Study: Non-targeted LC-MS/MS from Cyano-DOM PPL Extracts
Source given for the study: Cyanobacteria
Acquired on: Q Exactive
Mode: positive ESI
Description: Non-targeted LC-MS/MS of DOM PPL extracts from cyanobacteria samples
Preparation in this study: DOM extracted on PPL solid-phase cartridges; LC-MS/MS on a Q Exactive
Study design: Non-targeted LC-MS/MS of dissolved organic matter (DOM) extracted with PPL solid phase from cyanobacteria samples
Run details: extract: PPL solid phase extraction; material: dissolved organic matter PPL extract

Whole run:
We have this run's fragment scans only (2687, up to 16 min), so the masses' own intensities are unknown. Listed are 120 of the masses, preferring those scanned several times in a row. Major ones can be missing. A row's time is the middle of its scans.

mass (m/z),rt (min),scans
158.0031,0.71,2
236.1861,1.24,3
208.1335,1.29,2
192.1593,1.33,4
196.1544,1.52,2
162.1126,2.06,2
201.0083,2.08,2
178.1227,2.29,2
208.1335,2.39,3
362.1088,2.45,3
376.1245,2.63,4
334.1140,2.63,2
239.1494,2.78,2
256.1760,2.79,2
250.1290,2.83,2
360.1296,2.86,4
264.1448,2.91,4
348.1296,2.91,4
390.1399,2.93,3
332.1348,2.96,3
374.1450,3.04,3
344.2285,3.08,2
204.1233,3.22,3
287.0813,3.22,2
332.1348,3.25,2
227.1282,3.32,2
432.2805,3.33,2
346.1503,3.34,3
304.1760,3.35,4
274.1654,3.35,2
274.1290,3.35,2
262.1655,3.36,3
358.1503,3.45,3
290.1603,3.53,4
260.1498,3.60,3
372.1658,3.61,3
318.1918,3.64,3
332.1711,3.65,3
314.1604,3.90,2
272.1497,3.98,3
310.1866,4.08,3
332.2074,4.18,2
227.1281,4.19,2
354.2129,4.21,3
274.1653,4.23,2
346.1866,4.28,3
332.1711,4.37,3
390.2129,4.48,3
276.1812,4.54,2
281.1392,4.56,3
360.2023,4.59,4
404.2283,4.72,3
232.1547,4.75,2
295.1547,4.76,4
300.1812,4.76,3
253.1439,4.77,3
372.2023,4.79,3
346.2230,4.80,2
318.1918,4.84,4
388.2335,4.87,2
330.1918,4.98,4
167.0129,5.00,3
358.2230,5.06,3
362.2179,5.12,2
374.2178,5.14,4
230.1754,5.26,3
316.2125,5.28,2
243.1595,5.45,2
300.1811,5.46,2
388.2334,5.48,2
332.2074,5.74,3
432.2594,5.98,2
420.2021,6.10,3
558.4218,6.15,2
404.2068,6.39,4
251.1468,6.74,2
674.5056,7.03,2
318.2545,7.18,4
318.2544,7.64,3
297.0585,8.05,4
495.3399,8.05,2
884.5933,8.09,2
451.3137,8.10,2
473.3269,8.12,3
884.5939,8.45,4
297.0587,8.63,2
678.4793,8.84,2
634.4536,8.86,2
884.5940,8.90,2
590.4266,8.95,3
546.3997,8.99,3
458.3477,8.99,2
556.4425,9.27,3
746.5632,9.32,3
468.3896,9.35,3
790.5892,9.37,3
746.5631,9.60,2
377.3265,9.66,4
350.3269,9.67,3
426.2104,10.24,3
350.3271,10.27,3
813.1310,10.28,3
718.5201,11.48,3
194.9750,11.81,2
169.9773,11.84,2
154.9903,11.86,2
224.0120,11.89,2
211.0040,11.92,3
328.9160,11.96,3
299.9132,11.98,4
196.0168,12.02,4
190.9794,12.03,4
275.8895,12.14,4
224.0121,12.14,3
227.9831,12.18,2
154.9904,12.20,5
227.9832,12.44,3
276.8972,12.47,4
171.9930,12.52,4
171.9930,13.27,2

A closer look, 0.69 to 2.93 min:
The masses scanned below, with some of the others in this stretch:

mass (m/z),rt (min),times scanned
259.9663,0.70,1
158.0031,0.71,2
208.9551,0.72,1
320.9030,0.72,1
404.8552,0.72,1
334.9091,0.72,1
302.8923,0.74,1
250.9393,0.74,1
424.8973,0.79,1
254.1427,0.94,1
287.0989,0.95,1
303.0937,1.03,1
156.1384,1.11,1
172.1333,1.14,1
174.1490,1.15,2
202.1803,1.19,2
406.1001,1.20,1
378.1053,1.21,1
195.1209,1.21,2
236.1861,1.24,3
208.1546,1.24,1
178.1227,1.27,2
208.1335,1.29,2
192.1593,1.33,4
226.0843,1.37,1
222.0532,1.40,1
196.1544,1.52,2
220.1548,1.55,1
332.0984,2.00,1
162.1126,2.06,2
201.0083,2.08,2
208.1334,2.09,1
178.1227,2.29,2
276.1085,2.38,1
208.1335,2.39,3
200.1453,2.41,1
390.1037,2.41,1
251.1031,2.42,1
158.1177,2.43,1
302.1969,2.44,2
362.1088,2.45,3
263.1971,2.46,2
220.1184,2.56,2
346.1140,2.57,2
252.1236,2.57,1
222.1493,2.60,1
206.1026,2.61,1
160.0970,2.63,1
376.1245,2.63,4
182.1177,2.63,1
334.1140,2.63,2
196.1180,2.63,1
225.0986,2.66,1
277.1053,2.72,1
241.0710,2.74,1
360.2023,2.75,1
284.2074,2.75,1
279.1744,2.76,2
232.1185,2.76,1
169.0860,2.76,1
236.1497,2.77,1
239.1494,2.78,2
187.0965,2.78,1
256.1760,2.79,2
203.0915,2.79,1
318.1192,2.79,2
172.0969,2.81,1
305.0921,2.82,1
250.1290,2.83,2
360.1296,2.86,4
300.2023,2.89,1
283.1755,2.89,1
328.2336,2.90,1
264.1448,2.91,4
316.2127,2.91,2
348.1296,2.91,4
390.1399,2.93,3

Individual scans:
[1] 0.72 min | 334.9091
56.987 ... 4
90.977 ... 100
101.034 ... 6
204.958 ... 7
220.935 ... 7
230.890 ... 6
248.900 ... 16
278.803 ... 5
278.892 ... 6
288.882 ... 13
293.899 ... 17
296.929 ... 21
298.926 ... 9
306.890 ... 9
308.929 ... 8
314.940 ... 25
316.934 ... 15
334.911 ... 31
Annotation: Likely inorganic or metal-containing ion. Confidence 0.80.

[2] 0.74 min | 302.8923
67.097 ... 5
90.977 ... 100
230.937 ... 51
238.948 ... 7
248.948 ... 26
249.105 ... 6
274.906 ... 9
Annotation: Likely inorganic or metal-containing ion. Confidence 0.80.

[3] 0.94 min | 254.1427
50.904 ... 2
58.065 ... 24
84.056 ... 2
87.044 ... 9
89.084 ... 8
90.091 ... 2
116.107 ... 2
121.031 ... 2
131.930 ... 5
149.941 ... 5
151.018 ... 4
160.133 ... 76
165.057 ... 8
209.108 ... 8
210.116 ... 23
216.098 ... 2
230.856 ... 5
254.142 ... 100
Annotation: Small ions: 58.065 C3H8N+. Candidate ion formulas, none certain: C10H24NO4S+, score 0.41.

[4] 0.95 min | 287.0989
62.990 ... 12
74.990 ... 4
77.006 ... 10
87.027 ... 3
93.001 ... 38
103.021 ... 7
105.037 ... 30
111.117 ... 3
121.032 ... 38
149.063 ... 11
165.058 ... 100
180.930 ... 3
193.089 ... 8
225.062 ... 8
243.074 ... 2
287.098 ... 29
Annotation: Candidate ion formulas, none certain: C10H23O5S2+, score 0.70. The first would be C10H22O5S2 as [M+H]+. Assuming C10H23O5S2+: fragments: 225.062 C8H17O3S2+, 193.089 C8H17O3S+, 165.058 C6H13O3S+, 149.063 C6H13O2S+, 121.032 C4H9O2S+, 105.037 C4H9OS+, 103.021 C4H7OS+, 93.001 C2H5O2S+, 77.006 C2H5OS+, 62.990 CH3OS+.

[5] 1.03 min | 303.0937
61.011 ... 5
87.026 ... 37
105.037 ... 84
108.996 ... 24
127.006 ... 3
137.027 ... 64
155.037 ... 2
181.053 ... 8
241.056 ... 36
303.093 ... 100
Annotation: Candidate ion formulas, none certain: C12H20N2O3PS+, score 0.25.

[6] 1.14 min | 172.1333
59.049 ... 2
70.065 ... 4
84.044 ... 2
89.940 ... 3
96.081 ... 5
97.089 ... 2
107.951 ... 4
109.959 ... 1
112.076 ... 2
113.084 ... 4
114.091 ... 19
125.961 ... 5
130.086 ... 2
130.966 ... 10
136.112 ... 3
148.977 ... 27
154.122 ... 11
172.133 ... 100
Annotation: Ion formula C9H18NO2+; adduct and structure open.

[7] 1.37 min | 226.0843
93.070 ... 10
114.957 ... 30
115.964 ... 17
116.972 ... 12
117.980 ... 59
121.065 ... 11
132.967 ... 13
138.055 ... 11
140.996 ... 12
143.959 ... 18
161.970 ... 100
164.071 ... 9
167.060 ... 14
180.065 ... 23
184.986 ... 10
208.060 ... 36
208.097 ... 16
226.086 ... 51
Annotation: Likely metal adduct ion. Confidence 0.58.

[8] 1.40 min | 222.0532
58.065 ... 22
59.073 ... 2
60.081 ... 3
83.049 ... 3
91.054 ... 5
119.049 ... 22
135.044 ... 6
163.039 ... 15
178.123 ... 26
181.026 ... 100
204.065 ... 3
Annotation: Tentative composition C9H13KNO3+. Another ion of the same compound would help confirm this. Confidence 0.75.
Peak formulas, by exact mass: 181.026 C7H10KO3+ (C2H3N lost); 135.044 C8H7O2+; 119.049 C8H7O+; 91.054 C7H7+; 58.065 C3H8N+

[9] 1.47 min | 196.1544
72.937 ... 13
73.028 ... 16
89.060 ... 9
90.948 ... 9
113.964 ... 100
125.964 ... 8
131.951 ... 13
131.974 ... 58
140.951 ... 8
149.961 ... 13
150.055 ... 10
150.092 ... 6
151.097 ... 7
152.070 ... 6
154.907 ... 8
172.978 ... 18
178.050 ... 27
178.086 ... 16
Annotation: Ion formula C8H22NO4+; adduct and structure open. Another ion of the same compound would help confirm this. Much of the strong signal is not assigned to this ion.

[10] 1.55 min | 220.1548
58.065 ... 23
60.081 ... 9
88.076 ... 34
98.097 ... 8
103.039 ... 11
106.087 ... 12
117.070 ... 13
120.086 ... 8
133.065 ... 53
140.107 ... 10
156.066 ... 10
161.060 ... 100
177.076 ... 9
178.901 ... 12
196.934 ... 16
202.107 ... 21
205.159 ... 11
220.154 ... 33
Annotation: Tentative composition C10H22NO4+.

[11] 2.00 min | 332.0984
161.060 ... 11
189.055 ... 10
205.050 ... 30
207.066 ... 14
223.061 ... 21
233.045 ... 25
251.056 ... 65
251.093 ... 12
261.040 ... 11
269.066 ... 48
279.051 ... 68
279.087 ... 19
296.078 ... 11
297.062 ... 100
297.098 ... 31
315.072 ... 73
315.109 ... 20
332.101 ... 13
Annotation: Ion C13H18NO9+, likely [M+NH4]+ of C13H14O9; structure open. Confidence 0.86.
Peak formulas, by exact mass: 332.101 C13H18NO9+ (precursor); 315.072 C13H15O9+ (NH3 lost); 297.062 C13H13O8+ (H2O + NH3 lost); 296.078 C13H14NO7+ (2 H2O lost); 279.051 C13H11O7+ (2 H2O + NH3 lost); 269.066 C12H13O7+ (CH5NO2 lost); 261.040 C13H9O6+; 251.056 C12H11O6+; 233.045 C12H9O5+; 223.061 C11H11O5+; 207.066 C11H11O4+; 205.050 C11H9O4+; 189.055 C11H9O3+; 161.060 C10H9O2+

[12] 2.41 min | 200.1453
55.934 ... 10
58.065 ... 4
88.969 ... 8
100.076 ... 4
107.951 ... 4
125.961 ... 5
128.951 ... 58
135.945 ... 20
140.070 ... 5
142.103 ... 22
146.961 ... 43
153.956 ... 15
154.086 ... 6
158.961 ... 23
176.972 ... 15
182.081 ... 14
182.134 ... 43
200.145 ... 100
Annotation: Losses from the precursor: H2O to 182.134. Small ions: 58.065 C3H8N+.

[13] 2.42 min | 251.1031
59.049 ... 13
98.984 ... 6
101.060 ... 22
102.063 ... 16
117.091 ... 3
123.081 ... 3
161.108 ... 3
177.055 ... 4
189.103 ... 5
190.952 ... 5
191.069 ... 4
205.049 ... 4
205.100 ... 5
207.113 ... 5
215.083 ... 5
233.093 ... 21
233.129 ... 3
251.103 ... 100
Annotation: Ion C12H15N2O4+, likely [M+H]+ of C12H14N2O4; structure open. Confidence 0.84.
Peak formulas, by exact mass: 251.103 C12H15N2O4+ (precursor); 233.093 C12H13N2O3+ (H2O lost); 207.113 C11H15N2O2+ (CO2 lost); 205.049 C11H9O4+ (CH6N2 lost); 189.103 C11H13N2O+ (CH2O3 lost); 177.055 C10H9O3+ (C2H6N2O lost); 161.108 C10H13N2+ (C2H2O4 lost); 123.081 C8H11O+; 101.060 C5H9O2+; 59.049 C3H7O+

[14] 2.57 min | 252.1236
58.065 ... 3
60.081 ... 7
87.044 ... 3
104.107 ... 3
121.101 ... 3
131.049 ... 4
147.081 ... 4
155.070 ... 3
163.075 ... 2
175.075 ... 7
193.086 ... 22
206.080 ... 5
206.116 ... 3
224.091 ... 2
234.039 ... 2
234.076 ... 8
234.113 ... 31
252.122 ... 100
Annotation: Ion C13H18NO4+, likely [M+H]+ of C13H17NO4; structure open. Confidence 0.93.
Peak formulas, by exact mass: 252.122 C13H18NO4+ (precursor); 234.113 C13H16NO3+ (H2O lost); 224.091 C11H14NO4+ (C2H4 lost); 193.086 C11H13O3+ (C2H5NO lost); 175.075 C11H11O2+ (C2H7NO2 lost); 163.075 C10H11O2+ (C3H7NO2 lost); 155.070 C8H11O3+ (C5H7NO lost); 147.081 C10H11O+; 131.049 C9H7O+; 121.101 C9H13+; 104.107 C5H14NO+; 87.044 C4H7O2+; 60.081 C3H10N+; 58.065 C3H8N+

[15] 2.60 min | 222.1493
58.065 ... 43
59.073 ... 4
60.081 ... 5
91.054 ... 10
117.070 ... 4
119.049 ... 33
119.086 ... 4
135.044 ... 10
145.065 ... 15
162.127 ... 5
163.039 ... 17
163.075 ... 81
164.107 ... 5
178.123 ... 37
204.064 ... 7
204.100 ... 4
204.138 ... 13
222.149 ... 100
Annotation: Ion formula C13H20NO2+; adduct and structure open. Confidence 1.00.
Peak formulas, by exact mass: 222.149 C13H20NO2+ (precursor); 204.138 C13H18NO+ (H2O lost); 178.123 C11H16NO+ (C2H4O lost); 164.107 C10H14NO+ (C3H6O lost); 163.075 C10H11O2+ (C3H9N lost); 162.127 C11H16N+ (C2H4O2 lost); 145.065 C10H9O+; 135.044 C8H7O2+ (C5H13N lost); 119.086 C9H11+; 119.049 C8H7O+; 117.070 C9H9+; 91.054 C7H7+; 60.081 C3H10N+; 58.065 C3H8N+

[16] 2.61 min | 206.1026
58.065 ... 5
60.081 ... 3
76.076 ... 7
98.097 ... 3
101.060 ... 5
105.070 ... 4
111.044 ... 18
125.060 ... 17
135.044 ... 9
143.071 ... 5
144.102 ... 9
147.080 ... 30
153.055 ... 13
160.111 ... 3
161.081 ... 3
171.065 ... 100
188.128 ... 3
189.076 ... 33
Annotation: Ion C8H16NO5+, likely [M+NH4]+ of C8H12O5; structure open. Confidence 0.94.
Peak formulas, by exact mass: 189.076 C8H13O5+ (NH3 lost); 171.065 C8H11O4+ (H2O + NH3 lost); 153.055 C8H9O3+ (2 H2O + NH3 lost); 143.071 C7H11O3+ (CH5NO2 lost); 135.044 C8H7O2+; 125.060 C7H9O2+; 111.044 C6H7O2+; 101.060 C5H9O2+

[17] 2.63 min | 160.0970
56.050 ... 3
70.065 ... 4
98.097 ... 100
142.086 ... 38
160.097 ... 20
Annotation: Ion C7H14NO3+, likely [M+H]+ of C7H13NO3; structure open. Confidence 0.93.
Possible structures for C7H13NO3 [M+H]+ (probability): 7-amino-3-oxoheptanoic acid, NCCCCC(=O)CC(=O)O, p=10%; none of these, p=90%
Peak formulas, by exact mass: 160.097 C7H14NO3+ (precursor); 142.086 C7H12NO2+ (H2O lost); 98.097 C6H12N+ (CH2O3 lost)

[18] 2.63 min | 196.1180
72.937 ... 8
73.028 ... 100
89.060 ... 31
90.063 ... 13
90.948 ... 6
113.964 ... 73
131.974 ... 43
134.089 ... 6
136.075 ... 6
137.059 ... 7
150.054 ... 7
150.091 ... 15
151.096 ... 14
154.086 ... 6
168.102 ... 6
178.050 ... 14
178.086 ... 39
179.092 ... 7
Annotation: Ion C7H18NO5+, likely [M+NH4]+ of C7H14O5; structure open.

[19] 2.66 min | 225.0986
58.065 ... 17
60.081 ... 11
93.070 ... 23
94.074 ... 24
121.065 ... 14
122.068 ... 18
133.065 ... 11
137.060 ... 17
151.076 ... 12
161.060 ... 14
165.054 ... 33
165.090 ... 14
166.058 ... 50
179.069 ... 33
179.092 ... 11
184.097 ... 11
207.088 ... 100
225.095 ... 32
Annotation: Ion C9H13N4O3+, likely [M+H]+ of C9H12N4O3; structure open. Confidence 0.95.
Peak formulas, by exact mass: 207.088 C9H11N4O2+ (H2O lost); 179.092 C8H11N4O+ (CH2O2 lost); 179.069 C8H9N3O2+•; 165.090 C8H11N3O+•; 93.070 C7H9+; 60.081 C3H10N+; 58.065 C3H8N+

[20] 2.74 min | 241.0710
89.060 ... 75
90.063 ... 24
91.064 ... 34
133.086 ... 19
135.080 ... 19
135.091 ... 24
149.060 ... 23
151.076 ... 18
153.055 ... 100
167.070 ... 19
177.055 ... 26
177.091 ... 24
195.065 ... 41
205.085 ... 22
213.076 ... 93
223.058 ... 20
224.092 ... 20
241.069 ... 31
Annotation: Ion C11H13O6+, likely [M+H]+ of C11H12O6; structure open. Confidence 0.83.
Peak formulas, by exact mass: 241.069 C11H13O6+ (precursor); 213.076 C10H13O5+ (CO lost); 195.065 C10H11O4+ (CH2O2 lost); 177.055 C10H9O3+ (CH2O2 + H2O lost); 167.070 C9H11O3+ (C2H2O3 lost); 153.055 C8H9O3+ (C3H4O3 lost); 151.076 C9H11O2+ (C2H2O4 lost); 149.060 C9H9O2+ (C2H4O4 lost); 135.080 C9H11O+; 89.060 C4H9O2+

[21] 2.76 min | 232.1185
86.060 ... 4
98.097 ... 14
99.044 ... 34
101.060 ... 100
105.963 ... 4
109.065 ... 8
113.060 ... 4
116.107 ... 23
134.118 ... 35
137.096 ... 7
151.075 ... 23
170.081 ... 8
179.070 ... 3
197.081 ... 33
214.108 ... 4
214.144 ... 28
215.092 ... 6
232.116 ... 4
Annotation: Ion formula C10H18NO5+; adduct and structure open. Confidence 1.00.
Peak formulas, by exact mass: 232.116 C10H18NO5+ (precursor); 215.092 C10H15O5+ (NH3 lost); 214.108 C10H16NO4+ (H2O lost); 197.081 C10H13O4+ (H2O + NH3 lost); 170.081 C8H12NO3+ (C2H6O2 lost); 151.075 C9H11O2+; 137.096 C9H13O+ (CH5NO4 lost); 113.060 C6H9O2+; 109.065 C7H9O+; 101.060 C5H9O2+; 99.044 C5H7O2+

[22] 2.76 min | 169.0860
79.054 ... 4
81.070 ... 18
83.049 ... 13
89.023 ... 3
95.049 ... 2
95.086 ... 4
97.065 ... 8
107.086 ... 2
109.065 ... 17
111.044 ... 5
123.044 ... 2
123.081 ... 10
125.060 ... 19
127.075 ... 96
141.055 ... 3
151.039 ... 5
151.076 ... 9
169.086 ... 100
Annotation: Ion formula C9H13O3+; adduct and structure open. Confidence 1.00.
Peak formulas, by exact mass: 169.086 C9H13O3+ (precursor); 151.076 C9H11O2+ (H2O lost); 127.075 C7H11O2+ (C2H2O lost); 125.060 C7H9O2+ (C2H4O lost); 123.081 C8H11O+ (CH2O2 lost); 111.044 C6H7O2+ (C3H6O lost); 109.065 C7H9O+ (C2H4O2 lost); 97.065 C6H9O+ (C3H4O2 lost); 95.086 C7H11+ (C2H2O3 lost); 83.049 C5H7O+ (C4H6O2 lost); 81.070 C6H9+ (C3H4O3 lost); 79.054 C6H7+ (C3H6O3 lost)

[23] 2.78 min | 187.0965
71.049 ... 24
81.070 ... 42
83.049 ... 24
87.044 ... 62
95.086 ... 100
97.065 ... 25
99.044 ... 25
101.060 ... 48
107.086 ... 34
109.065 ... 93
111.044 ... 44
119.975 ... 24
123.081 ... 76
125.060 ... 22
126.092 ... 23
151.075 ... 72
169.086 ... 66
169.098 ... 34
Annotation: Ion formula C9H15O4+; adduct and structure open. Confidence 0.98.
Peak formulas, by exact mass: 169.086 C9H13O3+ (H2O lost); 151.075 C9H11O2+ (2 H2O lost); 125.060 C7H9O2+ (C2H6O2 lost); 123.081 C8H11O+ (CH2O2 + H2O lost); 111.044 C6H7O2+ (C3H8O2 lost); 109.065 C7H9O+ (C2H6O3 lost); 107.086 C8H11+ (CH4O4 lost); 101.060 C5H9O2+ (C4H6O2 lost); 99.044 C5H7O2+ (C4H8O2 lost); 97.065 C6H9O+ (C3H6O3 lost); 95.086 C7H11+ (C2H4O4 lost); 87.044 C4H7O2+; 83.049 C5H7O+; 81.070 C6H9+; 71.049 C4H7O+

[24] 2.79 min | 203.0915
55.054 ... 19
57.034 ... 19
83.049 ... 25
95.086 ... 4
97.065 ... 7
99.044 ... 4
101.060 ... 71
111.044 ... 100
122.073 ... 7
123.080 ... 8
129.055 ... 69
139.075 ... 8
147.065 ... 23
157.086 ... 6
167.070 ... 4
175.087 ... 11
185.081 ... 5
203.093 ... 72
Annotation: Ion formula C9H15O5+; adduct and structure open. Confidence 1.00.
Possible structures (probability): 6-(2,3-dihydroxypropoxy)-6-oxohexanoic acid, O=C(O)CCCCC(=O)OCC(O)CO as [M+H-H2O]+, p=9%; 6-(oxiran-2-ylmethoxy)-6-oxohexanoic acid, O=C(O)CCCCC(=O)OCC1CO1 as [M+H]+, p=3%; O=C1CCCCC(=O)OCC(O)CO1 as [M+H]+ (in silico), p=3%; none of these, p=85%
Peak formulas, by exact mass: 203.093 C9H15O5+ (precursor); 185.081 C9H13O4+ (H2O lost); 157.086 C8H13O3+ (CH2O2 lost); 147.065 C6H11O4+ (C3H4O lost); 139.075 C8H11O2+ (CH2O2 + H2O lost); 129.055 C6H9O3+ (C3H6O2 lost); 123.080 C8H11O+ (CH4O4 lost); 111.044 C6H7O2+ (C3H8O3 lost); 101.060 C5H9O2+; 97.065 C6H9O+; 83.049 C5H7O+; 57.034 C3H5O+; 55.054 C4H7+

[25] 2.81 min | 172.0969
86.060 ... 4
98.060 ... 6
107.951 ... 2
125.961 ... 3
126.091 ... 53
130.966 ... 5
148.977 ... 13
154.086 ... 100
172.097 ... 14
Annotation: Ion C8H14NO3+, likely [M+H]+ of C8H13NO3; structure open. Confidence 0.86.
Peak formulas, by exact mass: 172.097 C8H14NO3+ (precursor); 154.086 C8H12NO2+ (H2O lost); 126.091 C7H12NO+ (CH2O2 lost); 98.060 C5H8NO+ (C3H6O2 lost); 86.060 C4H8NO+ (C4H6O2 lost)

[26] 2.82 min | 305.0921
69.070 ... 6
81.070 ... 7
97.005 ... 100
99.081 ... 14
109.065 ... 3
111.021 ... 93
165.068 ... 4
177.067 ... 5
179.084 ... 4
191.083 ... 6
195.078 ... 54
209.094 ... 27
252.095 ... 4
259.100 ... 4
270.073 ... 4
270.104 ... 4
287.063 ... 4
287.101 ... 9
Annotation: Tentative composition C9H23O7P2+. Confidence 0.89.
Peak formulas, by exact mass: 209.094 C8H18O4P+ (CH5O3P lost); 195.078 C7H16O4P+; 191.083 C8H16O3P+; 177.067 C7H14O3P+; 111.021 C2H8O3P+; 99.081 C6H11O+; 97.005 CH6O3P+; 81.070 C6H9+; 69.070 C5H9+

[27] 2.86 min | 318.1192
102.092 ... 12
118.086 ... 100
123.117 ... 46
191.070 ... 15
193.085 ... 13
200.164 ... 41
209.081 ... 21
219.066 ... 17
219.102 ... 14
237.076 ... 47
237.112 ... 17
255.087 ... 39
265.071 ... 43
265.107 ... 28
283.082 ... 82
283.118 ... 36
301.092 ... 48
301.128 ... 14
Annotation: Ion formula C13H20NO8+; adduct and structure open. Confidence 0.91.
Peak formulas, by exact mass: 301.092 C13H17O8+ (NH3 lost); 283.082 C13H15O7+ (H2O + NH3 lost); 265.071 C13H13O6+ (2 H2O + NH3 lost); 255.087 C12H15O6+ (CH5NO2 lost); 237.076 C12H13O5+; 219.066 C12H11O4+; 209.081 C11H13O4+; 193.085 C11H13O3+; 191.070 C11H11O3+; 123.117 C9H15+

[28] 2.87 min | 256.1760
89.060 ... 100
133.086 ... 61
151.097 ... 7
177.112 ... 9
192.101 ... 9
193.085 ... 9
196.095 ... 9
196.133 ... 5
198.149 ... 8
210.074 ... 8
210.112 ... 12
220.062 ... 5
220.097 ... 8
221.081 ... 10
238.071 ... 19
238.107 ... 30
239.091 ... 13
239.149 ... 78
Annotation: Ion formula C10H26NO6+; adduct and structure open. Another ion of the same compound would help confirm this. Confidence 0.97.
Peak formulas, by exact mass: 239.149 C10H23O6+ (NH3 lost); 177.112 C8H17O4+; 151.097 C6H15O4+; 133.086 C6H13O3+; 89.060 C4H9O2+

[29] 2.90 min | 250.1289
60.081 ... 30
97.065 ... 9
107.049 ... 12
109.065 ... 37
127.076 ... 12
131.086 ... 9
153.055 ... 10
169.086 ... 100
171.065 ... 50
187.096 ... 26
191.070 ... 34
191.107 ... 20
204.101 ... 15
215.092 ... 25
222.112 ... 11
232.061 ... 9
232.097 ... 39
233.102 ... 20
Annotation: Ion formula C10H20NO6+; adduct and structure open. Confidence 0.99.
Peak formulas, by exact mass: 233.102 C10H17O6+ (NH3 lost); 215.092 C10H15O5+ (H2O + NH3 lost); 187.096 C9H15O4+ (CH5NO2 lost); 171.065 C8H11O4+; 169.086 C9H13O3+; 153.055 C8H9O3+; 127.076 C7H11O2+; 109.065 C7H9O+; 107.049 C7H7O+; 97.065 C6H9O+

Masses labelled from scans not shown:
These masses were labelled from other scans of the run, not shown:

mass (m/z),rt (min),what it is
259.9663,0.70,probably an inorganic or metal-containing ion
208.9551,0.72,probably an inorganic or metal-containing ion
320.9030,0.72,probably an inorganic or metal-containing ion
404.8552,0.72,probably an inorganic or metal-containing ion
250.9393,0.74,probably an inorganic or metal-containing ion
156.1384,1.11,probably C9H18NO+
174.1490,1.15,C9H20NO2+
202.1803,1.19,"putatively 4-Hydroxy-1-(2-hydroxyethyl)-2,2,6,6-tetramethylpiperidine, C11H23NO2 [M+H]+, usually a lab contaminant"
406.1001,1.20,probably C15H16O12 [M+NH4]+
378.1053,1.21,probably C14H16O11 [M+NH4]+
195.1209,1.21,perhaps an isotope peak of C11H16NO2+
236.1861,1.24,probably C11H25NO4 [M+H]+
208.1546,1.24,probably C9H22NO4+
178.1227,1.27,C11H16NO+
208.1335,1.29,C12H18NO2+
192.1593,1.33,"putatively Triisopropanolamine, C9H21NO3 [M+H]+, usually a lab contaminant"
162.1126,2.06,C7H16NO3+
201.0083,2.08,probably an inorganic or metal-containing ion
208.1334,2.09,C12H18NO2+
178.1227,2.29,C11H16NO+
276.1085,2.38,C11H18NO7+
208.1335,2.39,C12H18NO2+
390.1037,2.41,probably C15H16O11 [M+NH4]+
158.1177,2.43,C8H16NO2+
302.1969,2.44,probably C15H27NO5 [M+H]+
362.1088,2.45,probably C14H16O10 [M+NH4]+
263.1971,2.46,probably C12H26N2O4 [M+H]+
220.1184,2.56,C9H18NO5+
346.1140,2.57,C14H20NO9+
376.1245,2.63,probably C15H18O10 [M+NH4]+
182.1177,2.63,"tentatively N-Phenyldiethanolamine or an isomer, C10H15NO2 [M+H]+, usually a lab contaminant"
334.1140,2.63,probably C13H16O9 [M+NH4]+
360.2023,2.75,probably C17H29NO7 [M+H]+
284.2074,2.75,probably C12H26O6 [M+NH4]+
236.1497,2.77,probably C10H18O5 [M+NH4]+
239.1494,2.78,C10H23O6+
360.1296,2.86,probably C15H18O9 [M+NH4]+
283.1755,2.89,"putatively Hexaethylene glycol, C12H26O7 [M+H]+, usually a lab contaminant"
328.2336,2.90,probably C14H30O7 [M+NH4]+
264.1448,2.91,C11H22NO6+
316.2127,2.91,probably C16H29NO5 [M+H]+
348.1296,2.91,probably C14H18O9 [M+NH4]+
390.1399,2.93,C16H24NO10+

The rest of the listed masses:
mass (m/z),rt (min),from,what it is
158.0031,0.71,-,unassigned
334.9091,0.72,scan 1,probably an inorganic or metal-containing ion
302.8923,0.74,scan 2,probably an inorganic or metal-containing ion
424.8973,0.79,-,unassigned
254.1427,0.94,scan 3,unassigned
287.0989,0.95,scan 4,unassigned
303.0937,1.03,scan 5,unassigned
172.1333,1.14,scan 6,probably C9H18NO2+
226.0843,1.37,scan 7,probably a metal adduct ion
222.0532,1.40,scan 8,tentatively C9H13KNO3+
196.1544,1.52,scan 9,probably C8H22NO4+ (the spectrum may be mixed)
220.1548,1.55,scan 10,tentatively C10H22NO4+
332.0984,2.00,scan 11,probably C13H14O9 [M+NH4]+
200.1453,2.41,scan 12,unassigned
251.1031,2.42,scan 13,probably C12H14N2O4 [M+H]+
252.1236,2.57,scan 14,probably C13H17NO4 [M+H]+
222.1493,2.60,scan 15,C13H20NO2+
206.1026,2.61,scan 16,probably C8H12O5 [M+NH4]+
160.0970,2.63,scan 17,probably C7H13NO3 [M+H]+
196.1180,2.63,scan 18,"probably C7H14O5 [M+NH4]+, in a PEG-type series, so probably a contaminant"
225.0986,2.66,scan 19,probably C9H12N4O3 [M+H]+
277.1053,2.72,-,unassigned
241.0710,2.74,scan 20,probably C11H12O6 [M+H]+
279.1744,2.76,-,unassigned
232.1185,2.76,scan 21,C10H18NO5+
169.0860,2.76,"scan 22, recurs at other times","C9H13O3+ (perhaps background, or a peak's tail)"
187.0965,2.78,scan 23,C9H15O4+
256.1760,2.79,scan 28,"probably C10H26NO6+, in a PEG-type series, so probably a contaminant"
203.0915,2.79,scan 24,C9H15O5+
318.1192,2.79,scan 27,C13H20NO8+
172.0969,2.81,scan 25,probably C8H13NO3 [M+H]+
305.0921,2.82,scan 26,tentatively C9H23O7P2+
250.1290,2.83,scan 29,C10H20NO6+
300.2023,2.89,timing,"probably [M+NH4]+ of the molecule that gives 283.1755 (putatively Hexaethylene glycol), usually a lab contaminant"

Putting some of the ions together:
- At 2.89 min, 2 masses probably come from one molecule, putatively Hexaethylene glycol (C12H26O7), usually a lab contaminant: 283.1755 [M+H]+ and 300.2023 [M+NH4]+.